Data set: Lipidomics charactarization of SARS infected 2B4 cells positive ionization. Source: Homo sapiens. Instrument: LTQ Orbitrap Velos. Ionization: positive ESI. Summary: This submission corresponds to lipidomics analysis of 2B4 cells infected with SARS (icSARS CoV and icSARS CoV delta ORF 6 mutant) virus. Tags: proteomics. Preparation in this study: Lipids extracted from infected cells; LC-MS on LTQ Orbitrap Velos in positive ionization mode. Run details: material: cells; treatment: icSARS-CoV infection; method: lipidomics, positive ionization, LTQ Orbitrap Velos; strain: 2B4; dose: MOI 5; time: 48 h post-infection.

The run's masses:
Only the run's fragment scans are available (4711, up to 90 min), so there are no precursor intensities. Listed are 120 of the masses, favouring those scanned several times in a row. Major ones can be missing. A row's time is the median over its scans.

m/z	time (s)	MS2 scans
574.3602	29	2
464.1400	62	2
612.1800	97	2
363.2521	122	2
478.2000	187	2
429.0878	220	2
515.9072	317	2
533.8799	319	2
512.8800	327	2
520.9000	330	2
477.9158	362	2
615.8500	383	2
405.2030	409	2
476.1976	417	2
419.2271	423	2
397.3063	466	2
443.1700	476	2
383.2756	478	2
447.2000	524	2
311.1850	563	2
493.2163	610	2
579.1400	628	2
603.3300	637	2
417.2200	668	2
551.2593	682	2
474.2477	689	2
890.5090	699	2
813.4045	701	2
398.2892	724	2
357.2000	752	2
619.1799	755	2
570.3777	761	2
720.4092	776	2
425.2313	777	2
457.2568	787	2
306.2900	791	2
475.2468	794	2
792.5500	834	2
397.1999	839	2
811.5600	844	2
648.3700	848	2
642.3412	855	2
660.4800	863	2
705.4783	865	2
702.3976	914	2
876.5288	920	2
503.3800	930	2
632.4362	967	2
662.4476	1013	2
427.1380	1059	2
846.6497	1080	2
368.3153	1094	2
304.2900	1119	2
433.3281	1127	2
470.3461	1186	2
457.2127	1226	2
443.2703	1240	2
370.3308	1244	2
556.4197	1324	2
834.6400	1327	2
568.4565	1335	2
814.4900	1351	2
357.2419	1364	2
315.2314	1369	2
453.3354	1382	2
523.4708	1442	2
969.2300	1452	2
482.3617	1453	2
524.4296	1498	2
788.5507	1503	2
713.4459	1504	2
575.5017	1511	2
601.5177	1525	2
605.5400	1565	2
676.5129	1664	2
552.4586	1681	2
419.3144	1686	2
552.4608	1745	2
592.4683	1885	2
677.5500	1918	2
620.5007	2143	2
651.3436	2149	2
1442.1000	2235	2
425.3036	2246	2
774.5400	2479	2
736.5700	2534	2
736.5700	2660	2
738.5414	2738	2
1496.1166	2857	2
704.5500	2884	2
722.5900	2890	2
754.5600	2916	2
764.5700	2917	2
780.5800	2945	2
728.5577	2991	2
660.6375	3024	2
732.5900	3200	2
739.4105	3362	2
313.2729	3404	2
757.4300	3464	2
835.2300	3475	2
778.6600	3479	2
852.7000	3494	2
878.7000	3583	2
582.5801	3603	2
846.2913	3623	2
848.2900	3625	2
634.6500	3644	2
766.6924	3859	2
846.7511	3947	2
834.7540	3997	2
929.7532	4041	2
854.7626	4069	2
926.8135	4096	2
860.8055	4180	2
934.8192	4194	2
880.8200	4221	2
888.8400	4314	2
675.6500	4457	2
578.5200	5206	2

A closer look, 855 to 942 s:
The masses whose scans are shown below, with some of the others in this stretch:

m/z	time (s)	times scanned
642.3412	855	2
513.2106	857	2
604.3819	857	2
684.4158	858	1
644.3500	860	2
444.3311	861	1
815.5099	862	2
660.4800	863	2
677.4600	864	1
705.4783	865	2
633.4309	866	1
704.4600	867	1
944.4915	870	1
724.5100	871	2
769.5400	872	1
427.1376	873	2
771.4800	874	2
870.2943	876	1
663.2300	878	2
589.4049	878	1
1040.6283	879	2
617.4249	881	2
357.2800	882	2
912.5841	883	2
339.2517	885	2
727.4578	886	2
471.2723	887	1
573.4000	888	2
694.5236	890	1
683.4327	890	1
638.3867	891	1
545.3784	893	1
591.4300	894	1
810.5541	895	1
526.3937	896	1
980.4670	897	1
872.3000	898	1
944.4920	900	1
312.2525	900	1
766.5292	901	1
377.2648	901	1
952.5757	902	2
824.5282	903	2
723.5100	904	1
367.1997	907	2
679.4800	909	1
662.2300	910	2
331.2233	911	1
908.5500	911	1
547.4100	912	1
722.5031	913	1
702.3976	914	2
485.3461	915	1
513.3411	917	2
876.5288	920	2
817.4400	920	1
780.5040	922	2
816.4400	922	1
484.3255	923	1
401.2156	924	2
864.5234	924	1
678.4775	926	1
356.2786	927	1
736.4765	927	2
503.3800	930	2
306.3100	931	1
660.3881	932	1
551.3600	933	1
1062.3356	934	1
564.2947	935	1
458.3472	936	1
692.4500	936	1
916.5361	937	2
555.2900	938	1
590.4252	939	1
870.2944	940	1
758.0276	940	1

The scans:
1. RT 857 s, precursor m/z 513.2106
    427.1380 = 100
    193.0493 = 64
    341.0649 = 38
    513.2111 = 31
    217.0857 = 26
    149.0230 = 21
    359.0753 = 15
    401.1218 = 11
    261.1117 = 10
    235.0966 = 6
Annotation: Ion formula probably C28H33O9+.
Peak assignments: 513.2111 C28H33O9+ (precursor) | 427.1380 C23H23O8+ loss of C5H10O | 401.1218 C21H21O8+ | 359.0753 C18H15O8+ | 341.0649 C18H13O7+ | 261.1117 C15H17O4+ | 235.0966 C13H15O4+ | 217.0857 C13H13O3+ | 193.0493 C10H9O4+ | 149.0230 C8H5O3+

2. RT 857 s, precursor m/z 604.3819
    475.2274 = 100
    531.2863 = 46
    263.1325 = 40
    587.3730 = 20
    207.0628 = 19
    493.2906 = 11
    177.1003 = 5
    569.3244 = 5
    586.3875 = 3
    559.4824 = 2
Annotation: Composition C34H54NO8+; not identified further. A better scan would help confirm this. Some main peaks are unassigned, so the spectrum may be mixed.

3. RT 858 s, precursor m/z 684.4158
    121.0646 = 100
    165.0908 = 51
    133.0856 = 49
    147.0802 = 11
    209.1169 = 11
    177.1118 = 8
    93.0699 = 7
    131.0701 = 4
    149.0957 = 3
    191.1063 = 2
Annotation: Tentatively OCCOCCOCCOCCOCCOCCOCCOCCOCCOCCOCCOCCOCCOc1ccccc1 (C32H58O14, [M+NH4]+).
Peak assignments: 209.1169 C12H17O3+ | 177.1118 C8H17O4+ | 165.0908 C10H13O2+ | 147.0802 C10H11O+ | 133.0856 C6H13O3+ | 121.0646 C8H9O+ | 93.0699 C7H9+
Possible structures for C32H58O14 [M+NH4]+ (probability): OCCOCCOCCOCCOCCOCCOCCOCCOCCOCCOCCOCCOCCOc1ccccc1, p=0.58 | not listed, p=0.42

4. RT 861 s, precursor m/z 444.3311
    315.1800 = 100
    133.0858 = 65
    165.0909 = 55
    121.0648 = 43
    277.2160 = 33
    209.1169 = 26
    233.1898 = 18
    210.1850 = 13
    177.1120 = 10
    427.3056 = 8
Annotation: Likely CC(C)(C)CC(C)(C)c1ccc(OCCOCCOCCOCCOCCO)cc1 (C24H42O6, [M+NH4]+). Likely class: Benzene and substituted derivatives.
Peak assignments: 427.3056 C24H43O6+ loss of NH3 | 315.1800 C16H27O6+ | 233.1898 C16H25O+ | 210.1850 C13H24NO+ | 209.1169 C12H17O3+ | 165.0909 C10H13O2+ | 121.0648 C8H9O+
Possible structures for C24H42O6 [M+NH4]+ (probability): CC(C)(C)CC(C)(C)c1ccc(OCCOCCOCCOCCOCCO)cc1, p=0.70 | CCCCCC(C)(C)c1ccc(OCCOCCOCCOCCOCCO)cc1, p=0.04 | not listed, p=0.26

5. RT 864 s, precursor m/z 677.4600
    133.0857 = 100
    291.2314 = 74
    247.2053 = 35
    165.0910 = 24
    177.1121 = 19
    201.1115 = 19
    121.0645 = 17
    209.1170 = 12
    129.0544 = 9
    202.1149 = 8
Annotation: Candidate ion formulas, none certain: C39H65O9+ 0.76. The first would be C39H64O9 as [M+H]+. If C39H65O9+: assigned ions: 291.2314 C19H31O2+, 247.2053 C17H27O+, 209.1170 C12H17O3+, 201.1115 C10H17O4+, 165.0910 C10H13O2+, 129.0544 C6H9O3+, 121.0645 C8H9O+. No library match.

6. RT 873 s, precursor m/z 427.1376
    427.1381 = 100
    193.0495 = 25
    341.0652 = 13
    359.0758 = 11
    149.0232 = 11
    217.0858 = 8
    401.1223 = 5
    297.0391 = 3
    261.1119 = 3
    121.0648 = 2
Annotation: Ion formula probably C23H23O8+.
Peak assignments: 427.1381 C23H23O8+ (precursor) | 401.1223 C21H21O8+ loss of C2H2 | 359.0758 C18H15O8+ loss of C5H8 | 341.0652 C18H13O7+ loss of C5H10O | 297.0391 C16H9O6+ | 261.1119 C15H17O4+ | 217.0858 C13H13O3+ | 193.0495 C10H9O4+ | 149.0232 C8H5O3+ | 121.0648 C8H9O+

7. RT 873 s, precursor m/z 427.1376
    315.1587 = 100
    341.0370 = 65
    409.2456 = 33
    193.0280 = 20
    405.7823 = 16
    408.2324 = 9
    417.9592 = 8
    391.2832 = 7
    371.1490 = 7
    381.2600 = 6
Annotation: Ion formula probably C23H23O8+. A better scan would help confirm this.

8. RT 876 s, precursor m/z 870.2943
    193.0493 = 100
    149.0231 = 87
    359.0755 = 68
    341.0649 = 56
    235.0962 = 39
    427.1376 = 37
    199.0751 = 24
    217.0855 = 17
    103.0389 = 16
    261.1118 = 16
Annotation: Ion formula probably C46H48NO16+.
Peak assignments: 427.1376 C23H23O8+ | 359.0755 C18H15O8+ | 341.0649 C18H13O7+ | 261.1118 C15H17O4+ | 235.0962 C13H15O4+ | 217.0855 C13H13O3+ | 199.0751 C13H11O2+ | 193.0493 C10H9O4+ | 149.0231 C8H5O3+ | 103.0389 C4H7O3+

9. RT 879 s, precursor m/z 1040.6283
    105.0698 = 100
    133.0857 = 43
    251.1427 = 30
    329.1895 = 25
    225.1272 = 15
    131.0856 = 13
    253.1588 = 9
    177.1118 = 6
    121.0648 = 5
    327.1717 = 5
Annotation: By mass alone: 133.0857 C6H13O3+, 131.0856 C10H11+, 121.0648 C8H9O+, 105.0698 C8H9+. Possible markers: 133.0857 (polyethylene glycol unit). No formula scored well. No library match.

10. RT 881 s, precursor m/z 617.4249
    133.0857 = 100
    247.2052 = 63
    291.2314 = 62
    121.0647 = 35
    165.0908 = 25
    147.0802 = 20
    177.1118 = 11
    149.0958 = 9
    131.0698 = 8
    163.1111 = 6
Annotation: Tentative: Nonoxynol-9 (C33H60O10, [M+H]+), CCCCCCCCCc1ccc(OCCOCCOCCOCCOCCOCCOCCOCCOCCO)cc1, or a close isomer. Class: Benzenoids / Phenol ethers.
Peak assignments: 291.2314 C19H31O2+ | 247.2052 C17H27O+ | 177.1118 C8H17O4+ | 165.0908 C10H13O2+ | 149.0958 C10H13O+ | 147.0802 C10H11O+ | 133.0857 C6H13O3+ | 121.0647 C8H9O+

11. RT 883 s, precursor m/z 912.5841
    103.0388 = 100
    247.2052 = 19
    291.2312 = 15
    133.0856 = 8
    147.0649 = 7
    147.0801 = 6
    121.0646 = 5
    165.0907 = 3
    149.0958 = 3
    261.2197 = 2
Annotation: Likely formula C45H82O17 ([M+NH4]+, ion C45H86NO17+).
Peak assignments: 291.2312 C19H31O2+ | 247.2052 C17H27O+ | 147.0801 C10H11O+ | 147.0649 C6H11O4+ | 133.0856 C6H13O3+ | 121.0646 C8H9O+ | 103.0388 C4H7O3+
Possible structures for C45H82O17 [M+NH4]+ (probability): CCCCCCCCCc1ccc(OCCOCCOCCOCCOCCOCCOCCOCCOCCOCCOCCOCCOCCOCCOCC(=O)O)cc1 (in silico), p=0.19 | CCC(C)CCC(CC)c1ccc(OCCOCCOCCOCCOCCOCCOCCOCCOCCOCCOCCOCCOCCOCCOCC(=O)O)cc1, p=0.05 | not listed, p=0.76

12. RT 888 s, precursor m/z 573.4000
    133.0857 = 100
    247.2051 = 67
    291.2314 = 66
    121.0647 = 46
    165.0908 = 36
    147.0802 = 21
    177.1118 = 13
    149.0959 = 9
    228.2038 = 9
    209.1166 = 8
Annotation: Tentatively CCCCCCCCCc1ccc(OCCOCCOCCOCCOCCOCCOCCOCCO)cc1 (C31H56O9, [M+H]+). Likely class: Phenol ethers.
Peak assignments: 291.2314 C19H31O2+ | 247.2051 C17H27O+ | 209.1166 C12H17O3+ | 165.0908 C10H13O2+ | 149.0959 C10H13O+ | 147.0802 C10H11O+ | 121.0647 C8H9O+
Possible structures for C31H56O9 [M+H]+ (probability): CCCCCCCCCc1ccc(OCCOCCOCCOCCOCCOCCOCCOCCO)cc1, p=0.54 | CCCCCCC(C)(C)c1ccc(OCCOCCOCCOCCOCCOCCOCCOCCO)cc1, p=0.03 | CCC(C)CCC(CC)c1ccc(OCCOCCOCCOCCOCCOCCOCCOCCO)cc1, p=0.03 | not listed, p=0.40

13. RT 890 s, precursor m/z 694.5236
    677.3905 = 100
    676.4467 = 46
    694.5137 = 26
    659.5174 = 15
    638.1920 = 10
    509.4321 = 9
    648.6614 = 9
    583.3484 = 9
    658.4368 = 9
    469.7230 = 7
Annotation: Ion formula probably C40H72NO8+. Another ion of the same compound would help confirm this. Some main peaks are unassigned, so the spectrum may be mixed.

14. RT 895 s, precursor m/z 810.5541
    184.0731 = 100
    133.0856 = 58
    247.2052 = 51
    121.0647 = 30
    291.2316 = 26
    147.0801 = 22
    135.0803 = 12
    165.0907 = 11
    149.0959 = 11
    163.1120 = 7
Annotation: By mass alone: 163.1120 C11H15O+, 149.0959 C10H13O+, 135.0803 C9H11O+, 133.0856 C6H13O3+, 121.0647 C8H9O+. Possible markers: 133.0856 (polyethylene glycol unit). No formula scored well. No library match.

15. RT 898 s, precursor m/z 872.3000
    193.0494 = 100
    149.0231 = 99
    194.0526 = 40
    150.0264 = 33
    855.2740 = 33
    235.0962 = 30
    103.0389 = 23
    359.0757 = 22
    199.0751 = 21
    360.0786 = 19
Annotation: Losses from the precursor: NH3 to 855.2740. By mass alone: 103.0389 C4H7O3+. No formula scored well. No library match.

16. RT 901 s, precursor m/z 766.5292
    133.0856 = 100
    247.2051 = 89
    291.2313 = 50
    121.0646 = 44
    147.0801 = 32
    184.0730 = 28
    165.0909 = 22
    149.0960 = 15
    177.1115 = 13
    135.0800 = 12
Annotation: Tentatively CCCCCCCCCc1ccc(OCCOCCOCCOCCOCCOCCOCCOCCOCCOCCOCCOCCO)cc1 or a related isomer (C39H72O13, [M+NH4]+). Likely class: Phenol ethers.
Peak assignments: 291.2313 C19H31O2+ | 247.2051 C17H27O+ | 177.1115 C8H17O4+ | 165.0909 C10H13O2+ | 149.0960 C10H13O+ | 147.0801 C10H11O+ | 135.0800 C9H11O+ | 133.0856 C6H13O3+ | 121.0646 C8H9O+
Possible structures for C39H72O13 [M+NH4]+ (probability): CCCCCCCCCc1ccc(OCCOCCOCCOCCOCCOCCOCCOCCOCCOCCOCCOCCO)cc1, p=0.31 | CCC(C)CCC(CC)c1ccc(OCCOCCOCCOCCOCCOCCOCCOCCOCCOCCOCCOCCO)cc1, p=0.04 | CCCCCCC(C)(C)c1ccc(OCCOCCOCCOCCOCCOCCOCCOCCOCCOCCOCCOCCO)cc1, p=0.03 | not listed, p=0.62

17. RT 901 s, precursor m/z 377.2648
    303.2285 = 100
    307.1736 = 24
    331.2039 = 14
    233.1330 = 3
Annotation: Ion formula probably C21H38NaO4+. A better scan would help confirm this.
Peak assignments: 303.2285 C18H32NaO2+ loss of C3H6O2

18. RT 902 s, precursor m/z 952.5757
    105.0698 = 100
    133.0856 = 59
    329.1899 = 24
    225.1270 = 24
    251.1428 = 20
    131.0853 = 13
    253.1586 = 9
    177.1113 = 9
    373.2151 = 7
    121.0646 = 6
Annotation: By mass alone: 133.0856 C6H13O3+, 131.0853 C10H11+, 121.0646 C8H9O+, 105.0698 C8H9+. Possible markers: 133.0856 (polyethylene glycol unit). No formula scored well. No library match.

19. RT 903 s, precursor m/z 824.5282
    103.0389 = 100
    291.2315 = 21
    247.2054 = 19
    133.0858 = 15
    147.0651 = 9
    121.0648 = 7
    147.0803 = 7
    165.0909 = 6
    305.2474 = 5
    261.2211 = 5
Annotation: By mass alone: 147.0651 C6H11O4+, 133.0858 C6H13O3+, 121.0648 C8H9O+, 103.0389 C4H7O3+. No formula scored well. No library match.

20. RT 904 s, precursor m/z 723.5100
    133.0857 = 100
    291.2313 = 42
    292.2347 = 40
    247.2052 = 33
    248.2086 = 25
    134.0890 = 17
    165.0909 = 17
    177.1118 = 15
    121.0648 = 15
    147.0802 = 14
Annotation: By mass alone: 133.0857 C6H13O3+, 121.0648 C8H9O+. Possible markers: 133.0857 (polyethylene glycol unit). No formula scored well. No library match.

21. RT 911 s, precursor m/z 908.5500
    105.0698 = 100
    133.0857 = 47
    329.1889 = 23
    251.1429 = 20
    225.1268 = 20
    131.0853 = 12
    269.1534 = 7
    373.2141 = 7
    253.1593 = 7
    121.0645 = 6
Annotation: By mass alone: 133.0857 C6H13O3+, 131.0853 C10H11+, 121.0645 C8H9O+, 105.0698 C8H9+. Possible markers: 133.0857 (polyethylene glycol unit). No formula scored well. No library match.

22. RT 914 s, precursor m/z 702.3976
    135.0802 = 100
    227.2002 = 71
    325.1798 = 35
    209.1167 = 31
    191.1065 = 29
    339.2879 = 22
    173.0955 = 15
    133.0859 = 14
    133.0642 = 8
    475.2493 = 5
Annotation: Ion formula probably C42H56NO8+.
Peak assignments: 475.2493 C30H35O5+ | 339.2879 C21H39O3+ | 325.1798 C21H25O3+ | 227.2002 C14H27O2+ | 209.1167 C12H17O3+ | 191.1065 C12H15O2+ | 173.0955 C12H13O+ | 135.0802 C9H11O+ | 133.0642 C9H9O+

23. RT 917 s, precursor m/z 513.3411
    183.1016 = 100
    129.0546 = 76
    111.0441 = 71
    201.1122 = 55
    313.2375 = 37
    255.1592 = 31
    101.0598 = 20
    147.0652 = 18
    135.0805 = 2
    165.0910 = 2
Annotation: Tentatively 1,8,17,24-tetraoxacyclodotriacontane-2,7,18,23-tetrone, O=C1CCCCC(=O)OCCCCCCCCOC(=O)CCCCC(=O)OCCCCCCCCO1 or a related isomer (C28H48O8, [M+H]+).
Peak assignments: 313.2375 C18H33O4+ | 255.1592 C14H23O4+ | 201.1122 C10H17O4+ | 183.1016 C10H15O3+ | 147.0652 C6H11O4+ | 129.0546 C6H9O3+ | 111.0441 C6H7O2+ | 101.0598 C5H9O2+
Possible structures for C28H48O8 [M+H]+ (probability): 1,8,17,24-tetraoxacyclodotriacontane-2,7,18,23-tetrone, O=C1CCCCC(=O)OCCCCCCCCOC(=O)CCCCC(=O)OCCCCCCCCO1, p=0.19 | not listed, p=0.81

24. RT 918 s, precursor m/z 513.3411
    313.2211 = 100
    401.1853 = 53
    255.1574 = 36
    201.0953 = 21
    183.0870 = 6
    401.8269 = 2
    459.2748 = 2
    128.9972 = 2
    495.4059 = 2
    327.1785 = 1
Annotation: Ion formula probably C28H49O8+. A better scan would help confirm this.

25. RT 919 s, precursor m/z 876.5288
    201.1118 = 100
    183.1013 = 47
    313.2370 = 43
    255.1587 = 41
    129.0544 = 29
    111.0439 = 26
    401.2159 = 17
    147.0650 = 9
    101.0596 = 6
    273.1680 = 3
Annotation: By mass alone: 129.0544 C6H9O3+, 111.0439 C6H7O2+, 101.0596 C5H9O2+. No formula scored well. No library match.

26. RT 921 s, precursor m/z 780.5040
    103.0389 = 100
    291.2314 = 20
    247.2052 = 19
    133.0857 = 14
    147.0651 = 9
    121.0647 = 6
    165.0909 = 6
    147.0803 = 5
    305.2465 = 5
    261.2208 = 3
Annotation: By mass alone: 147.0651 C6H11O4+, 133.0857 C6H13O3+, 121.0647 C8H9O+, 103.0389 C4H7O3+. No formula scored well. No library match.

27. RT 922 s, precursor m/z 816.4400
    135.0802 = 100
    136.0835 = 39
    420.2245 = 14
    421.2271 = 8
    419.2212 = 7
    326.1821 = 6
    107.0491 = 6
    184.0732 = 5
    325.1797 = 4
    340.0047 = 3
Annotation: By mass alone: 135.0802 C9H11O+, 107.0491 C7H7O+. No formula scored well. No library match.

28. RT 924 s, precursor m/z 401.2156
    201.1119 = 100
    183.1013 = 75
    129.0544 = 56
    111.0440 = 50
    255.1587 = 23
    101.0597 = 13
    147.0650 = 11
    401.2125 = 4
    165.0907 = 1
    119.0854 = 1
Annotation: Composition C20H33O8+; not identified further. Likely class: Carboxylic acids and derivatives.
Peak assignments: 401.2125 C20H33O8+ (precursor) | 255.1587 C14H23O4+ | 201.1119 C10H17O4+ | 183.1013 C10H15O3+ | 147.0650 C6H11O4+ | 129.0544 C6H9O3+ | 111.0440 C6H7O2+ | 101.0597 C5H9O2+

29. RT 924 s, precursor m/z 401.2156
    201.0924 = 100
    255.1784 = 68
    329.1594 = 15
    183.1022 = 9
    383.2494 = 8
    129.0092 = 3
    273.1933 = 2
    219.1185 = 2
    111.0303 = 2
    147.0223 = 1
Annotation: Composition C20H33O8+; not identified further. A better scan would help confirm this.

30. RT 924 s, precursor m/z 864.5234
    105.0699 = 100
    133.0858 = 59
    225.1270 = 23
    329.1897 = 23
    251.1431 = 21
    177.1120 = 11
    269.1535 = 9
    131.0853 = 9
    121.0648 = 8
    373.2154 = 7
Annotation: By mass alone: 133.0858 C6H13O3+, 131.0853 C10H11+, 121.0648 C8H9O+, 105.0699 C8H9+. Possible markers: 133.0858 (polyethylene glycol unit). No formula scored well. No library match.

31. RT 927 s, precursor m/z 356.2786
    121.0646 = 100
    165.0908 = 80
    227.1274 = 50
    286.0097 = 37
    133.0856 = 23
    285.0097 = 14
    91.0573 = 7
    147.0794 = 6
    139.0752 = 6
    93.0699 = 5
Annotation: Tentatively CC(C)(C)CC(C)(C)c1ccc(OCCOCCOCCO)cc1 or a related isomer (C20H34O4, [M+NH4]+).
Peak assignments: 227.1274 C12H19O4+ | 165.0908 C10H13O2+ | 147.0794 C10H11O+ | 139.0752 C8H11O2+ | 121.0646 C8H9O+ | 93.0699 C7H9+
Possible structures for C20H34O4 [M+NH4]+ (probability): CC(C)(C)CC(C)(C)c1ccc(OCCOCCOCCO)cc1, p=0.37 | CCCCCC(C)(C)c1ccc(OCCOCCOCCO)cc1, p=0.06 | not listed, p=0.57

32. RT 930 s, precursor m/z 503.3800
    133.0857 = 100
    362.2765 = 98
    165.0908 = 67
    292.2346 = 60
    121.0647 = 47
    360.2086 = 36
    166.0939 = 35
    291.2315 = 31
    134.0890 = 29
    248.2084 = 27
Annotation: By mass alone: 133.0857 C6H13O3+, 121.0647 C8H9O+. Possible markers: 133.0857 (polyethylene glycol unit). No formula scored well. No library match.

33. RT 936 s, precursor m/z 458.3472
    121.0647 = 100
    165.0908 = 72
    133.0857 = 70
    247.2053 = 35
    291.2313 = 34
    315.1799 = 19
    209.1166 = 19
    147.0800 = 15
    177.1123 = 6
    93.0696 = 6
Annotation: Tentatively CCCCCCC(C)(C)c1ccc(OCCOCCOCCOCCOCCO)cc1 or a related isomer (C25H44O6, [M+NH4]+). Likely class: Benzene and substituted derivatives.
Peak assignments: 315.1799 C16H27O6+ | 247.2053 C17H27O+ | 209.1166 C12H17O3+ | 165.0908 C10H13O2+ | 147.0800 C10H11O+ | 121.0647 C8H9O+ | 93.0696 C7H9+
Possible structures for C25H44O6 [M+NH4]+ (probability): CCCCCCC(C)(C)c1ccc(OCCOCCOCCOCCOCCO)cc1, p=0.26 | CCCCCCCCCc1ccc(OCCOCCOCCOCCOCCO)cc1, p=0.11 | CCCCCC(C)(CC)c1ccc(OCCOCCOCCOCCOCCO)cc1, p=0.04 | CCC(C)CCC(CC)c1ccc(OCCOCCOCCOCCOCCO)cc1, p=0.04 | not listed, p=0.55

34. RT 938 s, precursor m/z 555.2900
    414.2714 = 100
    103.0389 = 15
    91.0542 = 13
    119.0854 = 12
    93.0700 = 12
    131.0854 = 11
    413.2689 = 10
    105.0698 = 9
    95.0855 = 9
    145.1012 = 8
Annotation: Losses from the precursor: C2H8NO4P to 414.2714. By mass alone: 145.1012 C11H13+, 131.0854 C10H11+, 119.0854 C9H11+, 105.0698 C8H9+, 103.0389 C4H7O3+, 95.0855 C7H11+, 93.0700 C7H9+, 91.0542 C7H7+. Candidate ion formulas, none certain: C27H43N2O10+ 0.28. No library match.

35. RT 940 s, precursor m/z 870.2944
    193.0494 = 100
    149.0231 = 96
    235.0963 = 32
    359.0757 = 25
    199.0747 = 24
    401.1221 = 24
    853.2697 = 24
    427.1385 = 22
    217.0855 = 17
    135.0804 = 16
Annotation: Ion formula probably C46H48NO16+.
Peak assignments: 853.2697 C46H45O16+ loss of NH3 | 427.1385 C23H23O8+ | 401.1221 C21H21O8+ | 359.0757 C18H15O8+ | 235.0963 C13H15O4+ | 217.0855 C13H13O3+ | 199.0747 C13H11O2+ | 193.0494 C10H9O4+ | 149.0231 C8H5O3+ | 135.0804 C9H11O+

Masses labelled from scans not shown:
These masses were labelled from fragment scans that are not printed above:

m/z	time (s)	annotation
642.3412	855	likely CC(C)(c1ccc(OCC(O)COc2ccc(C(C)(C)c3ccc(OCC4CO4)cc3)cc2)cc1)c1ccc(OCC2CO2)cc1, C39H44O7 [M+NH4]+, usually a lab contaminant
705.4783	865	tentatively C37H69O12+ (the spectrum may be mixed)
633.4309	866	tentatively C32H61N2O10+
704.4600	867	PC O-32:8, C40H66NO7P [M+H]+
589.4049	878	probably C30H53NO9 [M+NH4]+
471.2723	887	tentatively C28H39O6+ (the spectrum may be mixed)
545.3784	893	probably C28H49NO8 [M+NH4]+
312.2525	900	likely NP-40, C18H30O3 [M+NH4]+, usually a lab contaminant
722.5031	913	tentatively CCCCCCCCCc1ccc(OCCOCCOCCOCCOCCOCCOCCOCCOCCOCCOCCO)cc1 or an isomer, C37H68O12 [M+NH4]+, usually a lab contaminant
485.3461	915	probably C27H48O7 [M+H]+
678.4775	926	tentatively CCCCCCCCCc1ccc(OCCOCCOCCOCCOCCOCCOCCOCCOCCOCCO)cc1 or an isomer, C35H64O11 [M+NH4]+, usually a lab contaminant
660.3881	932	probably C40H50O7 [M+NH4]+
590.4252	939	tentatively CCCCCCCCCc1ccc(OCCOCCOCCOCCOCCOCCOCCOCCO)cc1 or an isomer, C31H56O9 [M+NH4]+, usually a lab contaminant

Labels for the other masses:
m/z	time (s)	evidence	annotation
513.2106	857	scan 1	tentatively C28H33O9+
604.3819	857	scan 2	probably C34H54NO8+ (the spectrum may be mixed)
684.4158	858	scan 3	tentatively OCCOCCOCCOCCOCCOCCOCCOCCOCCOCCOCCOCCOCCOc1ccccc1, C32H58O14 [M+NH4]+, usually a lab contaminant
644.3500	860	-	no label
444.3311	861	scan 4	likely CC(C)(C)CC(C)(C)c1ccc(OCCOCCOCCOCCOCCO)cc1, C24H42O6 [M+NH4]+, usually a lab contaminant
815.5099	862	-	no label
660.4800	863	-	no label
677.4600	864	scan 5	no label
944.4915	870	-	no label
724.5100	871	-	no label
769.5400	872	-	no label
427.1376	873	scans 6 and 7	tentatively C23H23O8+
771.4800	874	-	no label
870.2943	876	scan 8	tentatively C46H48NO16+
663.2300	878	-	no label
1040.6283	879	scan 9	no label
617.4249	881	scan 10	tentatively Nonoxynol-9 or an isomer, C33H60O10 [M+H]+, usually a lab contaminant
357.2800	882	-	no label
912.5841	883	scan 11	probably C45H82O17 [M+NH4]+
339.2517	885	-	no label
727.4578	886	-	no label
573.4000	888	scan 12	tentatively CCCCCCCCCc1ccc(OCCOCCOCCOCCOCCOCCOCCOCCO)cc1, C31H56O9 [M+H]+, usually a lab contaminant
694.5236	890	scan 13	tentatively C40H72NO8+ (the spectrum may be mixed)
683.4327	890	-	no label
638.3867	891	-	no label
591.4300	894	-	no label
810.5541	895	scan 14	no label
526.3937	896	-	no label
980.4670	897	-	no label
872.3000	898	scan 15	no label
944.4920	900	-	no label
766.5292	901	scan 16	tentatively CCCCCCCCCc1ccc(OCCOCCOCCOCCOCCOCCOCCOCCOCCOCCOCCOCCO)cc1 or an isomer, C39H72O13 [M+NH4]+, usually a lab contaminant
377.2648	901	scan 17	tentatively C21H38NaO4+
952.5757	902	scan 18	no label
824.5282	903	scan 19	no label
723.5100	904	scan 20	no label
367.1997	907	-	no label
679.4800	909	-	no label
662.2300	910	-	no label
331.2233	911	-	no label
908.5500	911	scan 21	no label
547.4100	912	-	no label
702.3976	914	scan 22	tentatively C42H56NO8+
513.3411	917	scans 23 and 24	tentatively 1,8,17,24-tetraoxacyclodotriacontane-2,7,18,23-tetrone or an isomer, C28H48O8 [M+H]+
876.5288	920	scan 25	no label
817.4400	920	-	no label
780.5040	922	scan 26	no label
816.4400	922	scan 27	no label
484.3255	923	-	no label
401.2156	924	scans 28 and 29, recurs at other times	C20H33O8+ (perhaps background, or a peak's tail)
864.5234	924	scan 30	no label
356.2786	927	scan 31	tentatively CC(C)(C)CC(C)(C)c1ccc(OCCOCCOCCO)cc1 or an isomer, C20H34O4 [M+NH4]+, usually a lab contaminant
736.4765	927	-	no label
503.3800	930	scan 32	no label
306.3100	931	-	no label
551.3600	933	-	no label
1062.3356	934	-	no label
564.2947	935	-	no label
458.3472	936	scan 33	tentatively CCCCCCC(C)(C)c1ccc(OCCOCCOCCOCCOCCO)cc1 or an isomer, C25H44O6 [M+NH4]+, usually a lab contaminant
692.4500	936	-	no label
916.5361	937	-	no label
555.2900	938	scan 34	no label
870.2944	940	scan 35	tentatively C46H48NO16+
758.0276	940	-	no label